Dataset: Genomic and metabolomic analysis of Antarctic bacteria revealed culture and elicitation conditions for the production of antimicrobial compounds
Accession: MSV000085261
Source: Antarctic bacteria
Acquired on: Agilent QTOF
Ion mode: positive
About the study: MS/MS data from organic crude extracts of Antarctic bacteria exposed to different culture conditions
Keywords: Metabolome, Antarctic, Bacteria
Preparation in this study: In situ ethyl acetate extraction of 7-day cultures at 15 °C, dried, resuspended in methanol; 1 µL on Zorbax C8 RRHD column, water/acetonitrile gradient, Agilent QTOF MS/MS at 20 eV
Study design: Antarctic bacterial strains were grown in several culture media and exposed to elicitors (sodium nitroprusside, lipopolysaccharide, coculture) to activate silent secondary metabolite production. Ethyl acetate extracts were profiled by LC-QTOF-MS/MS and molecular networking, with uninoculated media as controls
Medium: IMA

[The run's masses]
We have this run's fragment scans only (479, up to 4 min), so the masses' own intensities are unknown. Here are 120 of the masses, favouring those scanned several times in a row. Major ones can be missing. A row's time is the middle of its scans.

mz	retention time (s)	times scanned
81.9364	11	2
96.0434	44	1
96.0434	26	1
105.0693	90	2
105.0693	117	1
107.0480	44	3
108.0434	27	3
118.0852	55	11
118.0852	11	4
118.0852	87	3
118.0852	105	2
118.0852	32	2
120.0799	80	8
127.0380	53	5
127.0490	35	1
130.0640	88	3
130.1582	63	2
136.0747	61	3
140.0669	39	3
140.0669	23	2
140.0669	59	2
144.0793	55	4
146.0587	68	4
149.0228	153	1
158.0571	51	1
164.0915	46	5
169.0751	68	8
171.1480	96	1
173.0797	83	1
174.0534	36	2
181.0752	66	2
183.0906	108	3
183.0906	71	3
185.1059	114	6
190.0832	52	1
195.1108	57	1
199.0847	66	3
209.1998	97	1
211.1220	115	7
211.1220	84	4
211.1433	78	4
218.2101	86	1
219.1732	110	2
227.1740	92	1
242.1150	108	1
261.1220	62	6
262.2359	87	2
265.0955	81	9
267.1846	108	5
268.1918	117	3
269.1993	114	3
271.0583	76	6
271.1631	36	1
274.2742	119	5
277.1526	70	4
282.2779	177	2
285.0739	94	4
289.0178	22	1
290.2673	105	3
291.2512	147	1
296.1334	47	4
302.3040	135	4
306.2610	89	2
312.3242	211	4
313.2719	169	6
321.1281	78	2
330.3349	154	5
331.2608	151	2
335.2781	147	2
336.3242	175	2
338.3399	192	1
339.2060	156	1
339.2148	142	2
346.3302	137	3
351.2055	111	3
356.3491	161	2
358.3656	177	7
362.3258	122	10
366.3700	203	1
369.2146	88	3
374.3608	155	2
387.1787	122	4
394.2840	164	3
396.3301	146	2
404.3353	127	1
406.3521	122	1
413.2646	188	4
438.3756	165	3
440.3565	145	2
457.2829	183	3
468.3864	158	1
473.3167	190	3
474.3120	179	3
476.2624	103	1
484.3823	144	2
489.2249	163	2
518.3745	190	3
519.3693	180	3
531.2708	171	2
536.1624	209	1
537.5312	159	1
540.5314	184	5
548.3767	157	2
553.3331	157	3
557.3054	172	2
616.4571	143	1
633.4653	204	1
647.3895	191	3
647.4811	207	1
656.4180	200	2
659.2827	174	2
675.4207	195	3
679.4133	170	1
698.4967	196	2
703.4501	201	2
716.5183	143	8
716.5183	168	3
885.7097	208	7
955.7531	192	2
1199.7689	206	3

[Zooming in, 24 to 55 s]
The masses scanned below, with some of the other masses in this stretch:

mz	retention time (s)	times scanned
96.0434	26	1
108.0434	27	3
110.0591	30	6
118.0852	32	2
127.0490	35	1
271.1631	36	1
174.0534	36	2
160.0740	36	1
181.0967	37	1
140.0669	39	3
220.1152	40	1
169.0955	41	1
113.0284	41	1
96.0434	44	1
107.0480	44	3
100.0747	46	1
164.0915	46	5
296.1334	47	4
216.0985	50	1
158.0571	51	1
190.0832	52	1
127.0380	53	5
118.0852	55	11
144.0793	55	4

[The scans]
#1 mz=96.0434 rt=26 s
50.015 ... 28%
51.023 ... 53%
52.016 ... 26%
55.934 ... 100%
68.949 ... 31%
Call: Best ion formula, uncertain: C5H6NO+. Much of the strong signal is not assigned to this ion.

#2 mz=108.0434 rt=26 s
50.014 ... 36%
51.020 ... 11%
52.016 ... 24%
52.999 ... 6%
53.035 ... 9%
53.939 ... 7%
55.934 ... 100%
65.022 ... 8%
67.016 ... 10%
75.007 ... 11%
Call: Ion formula C6H6NO+; adduct and structure open. A better scan would help confirm this. Much of the strong signal is not assigned to this ion.

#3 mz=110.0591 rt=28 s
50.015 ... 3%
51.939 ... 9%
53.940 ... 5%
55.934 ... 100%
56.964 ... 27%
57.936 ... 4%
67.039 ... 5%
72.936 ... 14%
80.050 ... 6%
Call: Best ion formula, uncertain: C6H8NO+. Much of the strong signal is not assigned to this ion.

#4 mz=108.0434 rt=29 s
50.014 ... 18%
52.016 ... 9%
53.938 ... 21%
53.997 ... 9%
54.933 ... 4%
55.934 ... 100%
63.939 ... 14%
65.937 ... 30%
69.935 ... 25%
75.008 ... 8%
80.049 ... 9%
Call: Best ion formula, uncertain: C6H6NO+. A better scan would help confirm this. Much of the strong signal is not assigned to this ion.

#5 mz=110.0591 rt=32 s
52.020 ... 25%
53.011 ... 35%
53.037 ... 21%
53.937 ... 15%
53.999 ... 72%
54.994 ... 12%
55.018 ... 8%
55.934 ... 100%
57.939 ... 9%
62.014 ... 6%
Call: Best ion formula, uncertain: C6H8NO+. Much of the strong signal is not assigned to this ion.

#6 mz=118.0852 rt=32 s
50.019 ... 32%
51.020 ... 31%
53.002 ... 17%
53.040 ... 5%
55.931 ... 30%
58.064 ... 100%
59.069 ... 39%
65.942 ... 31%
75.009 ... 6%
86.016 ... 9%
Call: Ion formula C5H12NO2+; adduct and structure open. Much of the strong signal is not assigned to this ion.

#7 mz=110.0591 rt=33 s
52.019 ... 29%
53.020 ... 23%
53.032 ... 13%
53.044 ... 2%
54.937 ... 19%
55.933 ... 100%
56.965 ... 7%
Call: Likely formula C6H7NO ([M+H]+, ion C6H8NO+). Much of the strong signal is not assigned to this ion.

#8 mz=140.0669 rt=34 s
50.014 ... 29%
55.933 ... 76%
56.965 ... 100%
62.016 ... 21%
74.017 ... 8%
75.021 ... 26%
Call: Best ion formula, uncertain: C5H11NNaO2+. This ion alone may not settle the call. Much of the strong signal is not assigned to this ion.

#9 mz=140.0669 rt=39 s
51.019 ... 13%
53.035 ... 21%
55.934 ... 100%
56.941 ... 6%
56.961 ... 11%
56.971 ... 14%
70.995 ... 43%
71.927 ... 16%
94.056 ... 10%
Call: Ion formula C5H11NNaO2+; adduct and structure open. This ion alone may not settle the call. Much of the strong signal is not assigned to this ion.

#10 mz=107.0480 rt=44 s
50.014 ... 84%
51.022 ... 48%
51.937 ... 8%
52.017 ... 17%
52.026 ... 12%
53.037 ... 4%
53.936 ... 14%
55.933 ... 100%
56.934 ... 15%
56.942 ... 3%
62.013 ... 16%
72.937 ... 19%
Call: Ion formula C7H7O+; adduct and structure open. A better scan would help confirm this. Much of the strong signal is not assigned to this ion.

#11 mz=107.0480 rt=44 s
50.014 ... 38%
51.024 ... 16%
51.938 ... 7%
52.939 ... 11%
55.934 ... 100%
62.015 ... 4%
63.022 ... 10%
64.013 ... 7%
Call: Ion formula C7H7O+; adduct and structure open. A better scan would help confirm this. Much of the strong signal is not assigned to this ion.

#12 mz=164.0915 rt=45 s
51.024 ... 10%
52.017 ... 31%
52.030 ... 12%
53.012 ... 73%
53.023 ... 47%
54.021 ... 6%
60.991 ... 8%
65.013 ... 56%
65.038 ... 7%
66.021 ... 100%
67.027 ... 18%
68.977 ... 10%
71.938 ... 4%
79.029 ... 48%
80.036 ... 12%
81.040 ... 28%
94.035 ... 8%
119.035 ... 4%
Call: [M+H]+ of C7H9N5, probably 6-dimethylaminopurine, CN(C)c1ncnc2nc[nH]c12.
Chance of each structure for C7H9N5 [M+H]+: 85% 6-dimethylaminopurine, CN(C)c1ncnc2nc[nH]c12 | 15% not listed
Annotated peaks: 79.029: C4H3N2+ | 65.013: C3HN2+ | 53.012: C2HN2+ | 52.017: C3H2N+ | 51.024: C4H3+

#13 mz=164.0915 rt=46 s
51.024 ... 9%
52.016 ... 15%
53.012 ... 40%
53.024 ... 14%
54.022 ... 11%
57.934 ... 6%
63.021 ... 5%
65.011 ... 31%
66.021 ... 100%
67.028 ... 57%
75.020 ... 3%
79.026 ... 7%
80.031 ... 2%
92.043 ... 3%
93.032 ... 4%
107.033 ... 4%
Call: [M+H]+ of C7H9N5, probably 6-dimethylaminopurine, CN(C)c1ncnc2nc[nH]c12.
Chance of each structure for C7H9N5 [M+H]+: 87% 6-dimethylaminopurine, CN(C)c1ncnc2nc[nH]c12 | 13% not listed
Annotated peaks: 67.028: C3H3N2+ | 53.012: C2HN2+ | 52.016: C3H2N+ | 51.024: C4H3+

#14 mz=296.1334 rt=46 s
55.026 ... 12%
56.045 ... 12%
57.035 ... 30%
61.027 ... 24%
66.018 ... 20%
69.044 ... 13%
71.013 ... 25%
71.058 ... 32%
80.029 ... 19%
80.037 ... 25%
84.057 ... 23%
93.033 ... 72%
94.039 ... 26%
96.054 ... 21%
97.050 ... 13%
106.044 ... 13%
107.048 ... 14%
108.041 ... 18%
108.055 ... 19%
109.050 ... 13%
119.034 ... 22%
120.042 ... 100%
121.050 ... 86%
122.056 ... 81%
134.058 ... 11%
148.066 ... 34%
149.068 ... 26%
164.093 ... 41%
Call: [M+H]+ of C12H17N5O4, probably N6,N6-Dimethyladenosine, CN(C)c1ncnc2c1ncn2C1OC(CO)C(O)C1O.
Chance of each structure for C12H17N5O4 [M+H]+: 73% N6,N6-Dimethyladenosine, CN(C)c1ncnc2c1ncn2C1OC(CO)C(O)C1O | 27% not listed
Annotated peaks: 164.093: C7H10N5+ (piece *n1cnc2c(N(C)C)ncnc21) | 108.055: C5H6N3+ | 96.054: C4H6N3+ | 93.033: C6H5O+ | 71.013: C3H3O2+ | 69.044: C3H5N2+ | 61.027: C2H5O2+

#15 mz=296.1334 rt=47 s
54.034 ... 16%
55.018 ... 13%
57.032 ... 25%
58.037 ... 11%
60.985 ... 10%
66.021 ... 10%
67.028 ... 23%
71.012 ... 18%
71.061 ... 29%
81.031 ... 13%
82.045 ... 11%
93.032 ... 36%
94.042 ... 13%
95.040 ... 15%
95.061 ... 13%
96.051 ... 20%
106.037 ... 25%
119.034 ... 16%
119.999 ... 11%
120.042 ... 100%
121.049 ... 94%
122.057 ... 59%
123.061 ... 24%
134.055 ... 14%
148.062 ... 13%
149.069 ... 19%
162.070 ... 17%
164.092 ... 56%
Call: [M+H]+ of C12H17N5O4, probably N6,N6-Dimethyladenosine, CN(C)c1ncnc2c1ncn2C1OC(CO)C(O)C1O.
Chance of each structure for C12H17N5O4 [M+H]+: 74% N6,N6-Dimethyladenosine, CN(C)c1ncnc2c1ncn2C1OC(CO)C(O)C1O | 26% not listed
Annotated peaks: 164.092: C7H10N5+ (piece *n1cnc2c(N(C)C)ncnc21) | 148.062: C6H6N5+ | 134.055: C3H8N3O3+ | 95.061: C5H7N2+ | 71.061: C3H7N2+ | 71.012: C3H3O2+ | 67.028: C3H3N2+ | 55.018: C3H3O+ | 54.034: C3H4N+

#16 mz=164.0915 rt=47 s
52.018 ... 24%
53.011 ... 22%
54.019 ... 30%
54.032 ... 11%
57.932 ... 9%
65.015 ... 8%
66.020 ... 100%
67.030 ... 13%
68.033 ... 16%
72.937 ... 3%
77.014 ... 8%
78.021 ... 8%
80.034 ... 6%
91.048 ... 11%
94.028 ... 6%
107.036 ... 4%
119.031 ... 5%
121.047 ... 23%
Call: [M+H]+ of C7H9N5, probably 6-dimethylaminopurine, CN(C)c1ncnc2nc[nH]c12. A better scan would help confirm this.
Chance of each structure for C7H9N5 [M+H]+: 82% 6-dimethylaminopurine, CN(C)c1ncnc2nc[nH]c12 | 18% not listed
Annotated peaks: 107.036: C4H3N4+ | 77.014: C4HN2+ | 67.030: C3H3N2+ | 65.015: C3HN2+ | 52.018: C3H2N+

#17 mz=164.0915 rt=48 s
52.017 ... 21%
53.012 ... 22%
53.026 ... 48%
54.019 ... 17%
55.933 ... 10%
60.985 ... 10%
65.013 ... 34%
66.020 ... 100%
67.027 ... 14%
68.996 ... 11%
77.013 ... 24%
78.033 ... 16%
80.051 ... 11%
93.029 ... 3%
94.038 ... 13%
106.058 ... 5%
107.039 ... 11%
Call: [M+H]+ of C7H9N5, probably 6-dimethylaminopurine, CN(C)c1ncnc2nc[nH]c12.
Chance of each structure for C7H9N5 [M+H]+: 84% 6-dimethylaminopurine, CN(C)c1ncnc2nc[nH]c12 | 16% not listed
Annotated peaks: 94.038: C4H4N3+ | 80.051: C5H6N+ | 78.033: C5H4N+ | 77.013: C4HN2+ | 65.013: C3HN2+ | 53.012: C2HN2+ | 52.017: C3H2N+

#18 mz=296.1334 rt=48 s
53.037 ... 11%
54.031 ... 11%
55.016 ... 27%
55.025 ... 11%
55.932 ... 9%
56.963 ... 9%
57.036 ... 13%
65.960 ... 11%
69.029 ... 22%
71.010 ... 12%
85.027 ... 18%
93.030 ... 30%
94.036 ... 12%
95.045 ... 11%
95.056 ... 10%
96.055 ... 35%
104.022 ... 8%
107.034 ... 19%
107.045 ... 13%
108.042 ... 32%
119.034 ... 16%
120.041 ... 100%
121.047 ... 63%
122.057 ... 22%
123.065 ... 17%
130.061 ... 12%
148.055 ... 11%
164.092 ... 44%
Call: [M+H]+ of C12H17N5O4, probably N6,N6-Dimethyladenosine, CN(C)c1ncnc2c1ncn2C1OC(CO)C(O)C1O.
Chance of each structure for C12H17N5O4 [M+H]+: 79% N6,N6-Dimethyladenosine, CN(C)c1ncnc2c1ncn2C1OC(CO)C(O)C1O | 21% not listed
Annotated peaks: 130.061: C4H8N3O2+ | 107.045: C2H7N2O3+ | 96.055: C4H6N3+ | 85.027: C4H5O2+ | 53.037: C4H5+

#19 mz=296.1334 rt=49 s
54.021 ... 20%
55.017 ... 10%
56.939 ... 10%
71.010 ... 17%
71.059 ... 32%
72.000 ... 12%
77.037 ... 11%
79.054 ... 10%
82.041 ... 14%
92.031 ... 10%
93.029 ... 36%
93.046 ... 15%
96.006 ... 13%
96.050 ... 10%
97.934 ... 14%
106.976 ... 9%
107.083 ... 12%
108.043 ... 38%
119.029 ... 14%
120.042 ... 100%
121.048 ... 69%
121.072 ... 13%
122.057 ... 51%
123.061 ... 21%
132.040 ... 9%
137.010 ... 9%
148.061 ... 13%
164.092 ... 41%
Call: [M+H]+ of C12H17N5O4, probably N6,N6-Dimethyladenosine, CN(C)c1ncnc2c1ncn2C1OC(CO)C(O)C1O.
Chance of each structure for C12H17N5O4 [M+H]+: 79% N6,N6-Dimethyladenosine, CN(C)c1ncnc2c1ncn2C1OC(CO)C(O)C1O | 21% not listed
Annotated peaks: 164.092: C7H10N5+ (piece *n1cnc2c(N(C)C)ncnc21) | 132.040: C3H6N3O3+ | 121.048: C4H9O4+ | 108.043: C6H6NO+ | 93.046: C5H5N2+ | 79.054: C6H7+ | 77.037: C6H5+ | 71.059: C3H7N2+ | 55.017: C3H3O+

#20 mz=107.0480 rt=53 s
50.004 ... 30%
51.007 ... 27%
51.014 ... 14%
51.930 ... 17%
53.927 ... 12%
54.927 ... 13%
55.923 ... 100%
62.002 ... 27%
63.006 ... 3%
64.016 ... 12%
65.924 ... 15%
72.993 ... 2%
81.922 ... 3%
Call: Best ion formula, uncertain: C7H7O+. A better scan would help confirm this. Much of the strong signal is not assigned to this ion.

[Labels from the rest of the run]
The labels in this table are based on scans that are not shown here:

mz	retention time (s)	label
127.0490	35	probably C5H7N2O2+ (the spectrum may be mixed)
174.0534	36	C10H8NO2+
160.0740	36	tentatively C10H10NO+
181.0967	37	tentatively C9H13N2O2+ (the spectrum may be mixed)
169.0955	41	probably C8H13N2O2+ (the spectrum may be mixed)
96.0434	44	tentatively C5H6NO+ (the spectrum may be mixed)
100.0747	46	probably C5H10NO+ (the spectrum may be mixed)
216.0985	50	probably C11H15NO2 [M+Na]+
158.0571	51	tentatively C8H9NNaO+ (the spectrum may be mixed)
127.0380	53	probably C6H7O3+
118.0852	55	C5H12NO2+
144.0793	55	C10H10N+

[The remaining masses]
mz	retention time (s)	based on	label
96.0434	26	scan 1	tentatively C5H6NO+ (the spectrum may be mixed)
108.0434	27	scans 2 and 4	probably C6H6NO+ (the spectrum may be mixed)
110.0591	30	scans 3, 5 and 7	probably C6H7NO [M+H]+ (the spectrum may be mixed)
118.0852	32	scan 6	probably C5H12NO2+ (the spectrum may be mixed)
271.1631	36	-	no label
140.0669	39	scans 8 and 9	tentatively C5H11NNaO2+ (the spectrum may be mixed)
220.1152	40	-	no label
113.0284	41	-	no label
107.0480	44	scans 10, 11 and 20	probably C7H7O+ (the spectrum may be mixed)
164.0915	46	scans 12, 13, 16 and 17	likely 6-dimethylaminopurine, C7H9N5 [M+H]+
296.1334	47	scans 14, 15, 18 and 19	likely N6,N6-Dimethyladenosine, C12H17N5O4 [M+H]+
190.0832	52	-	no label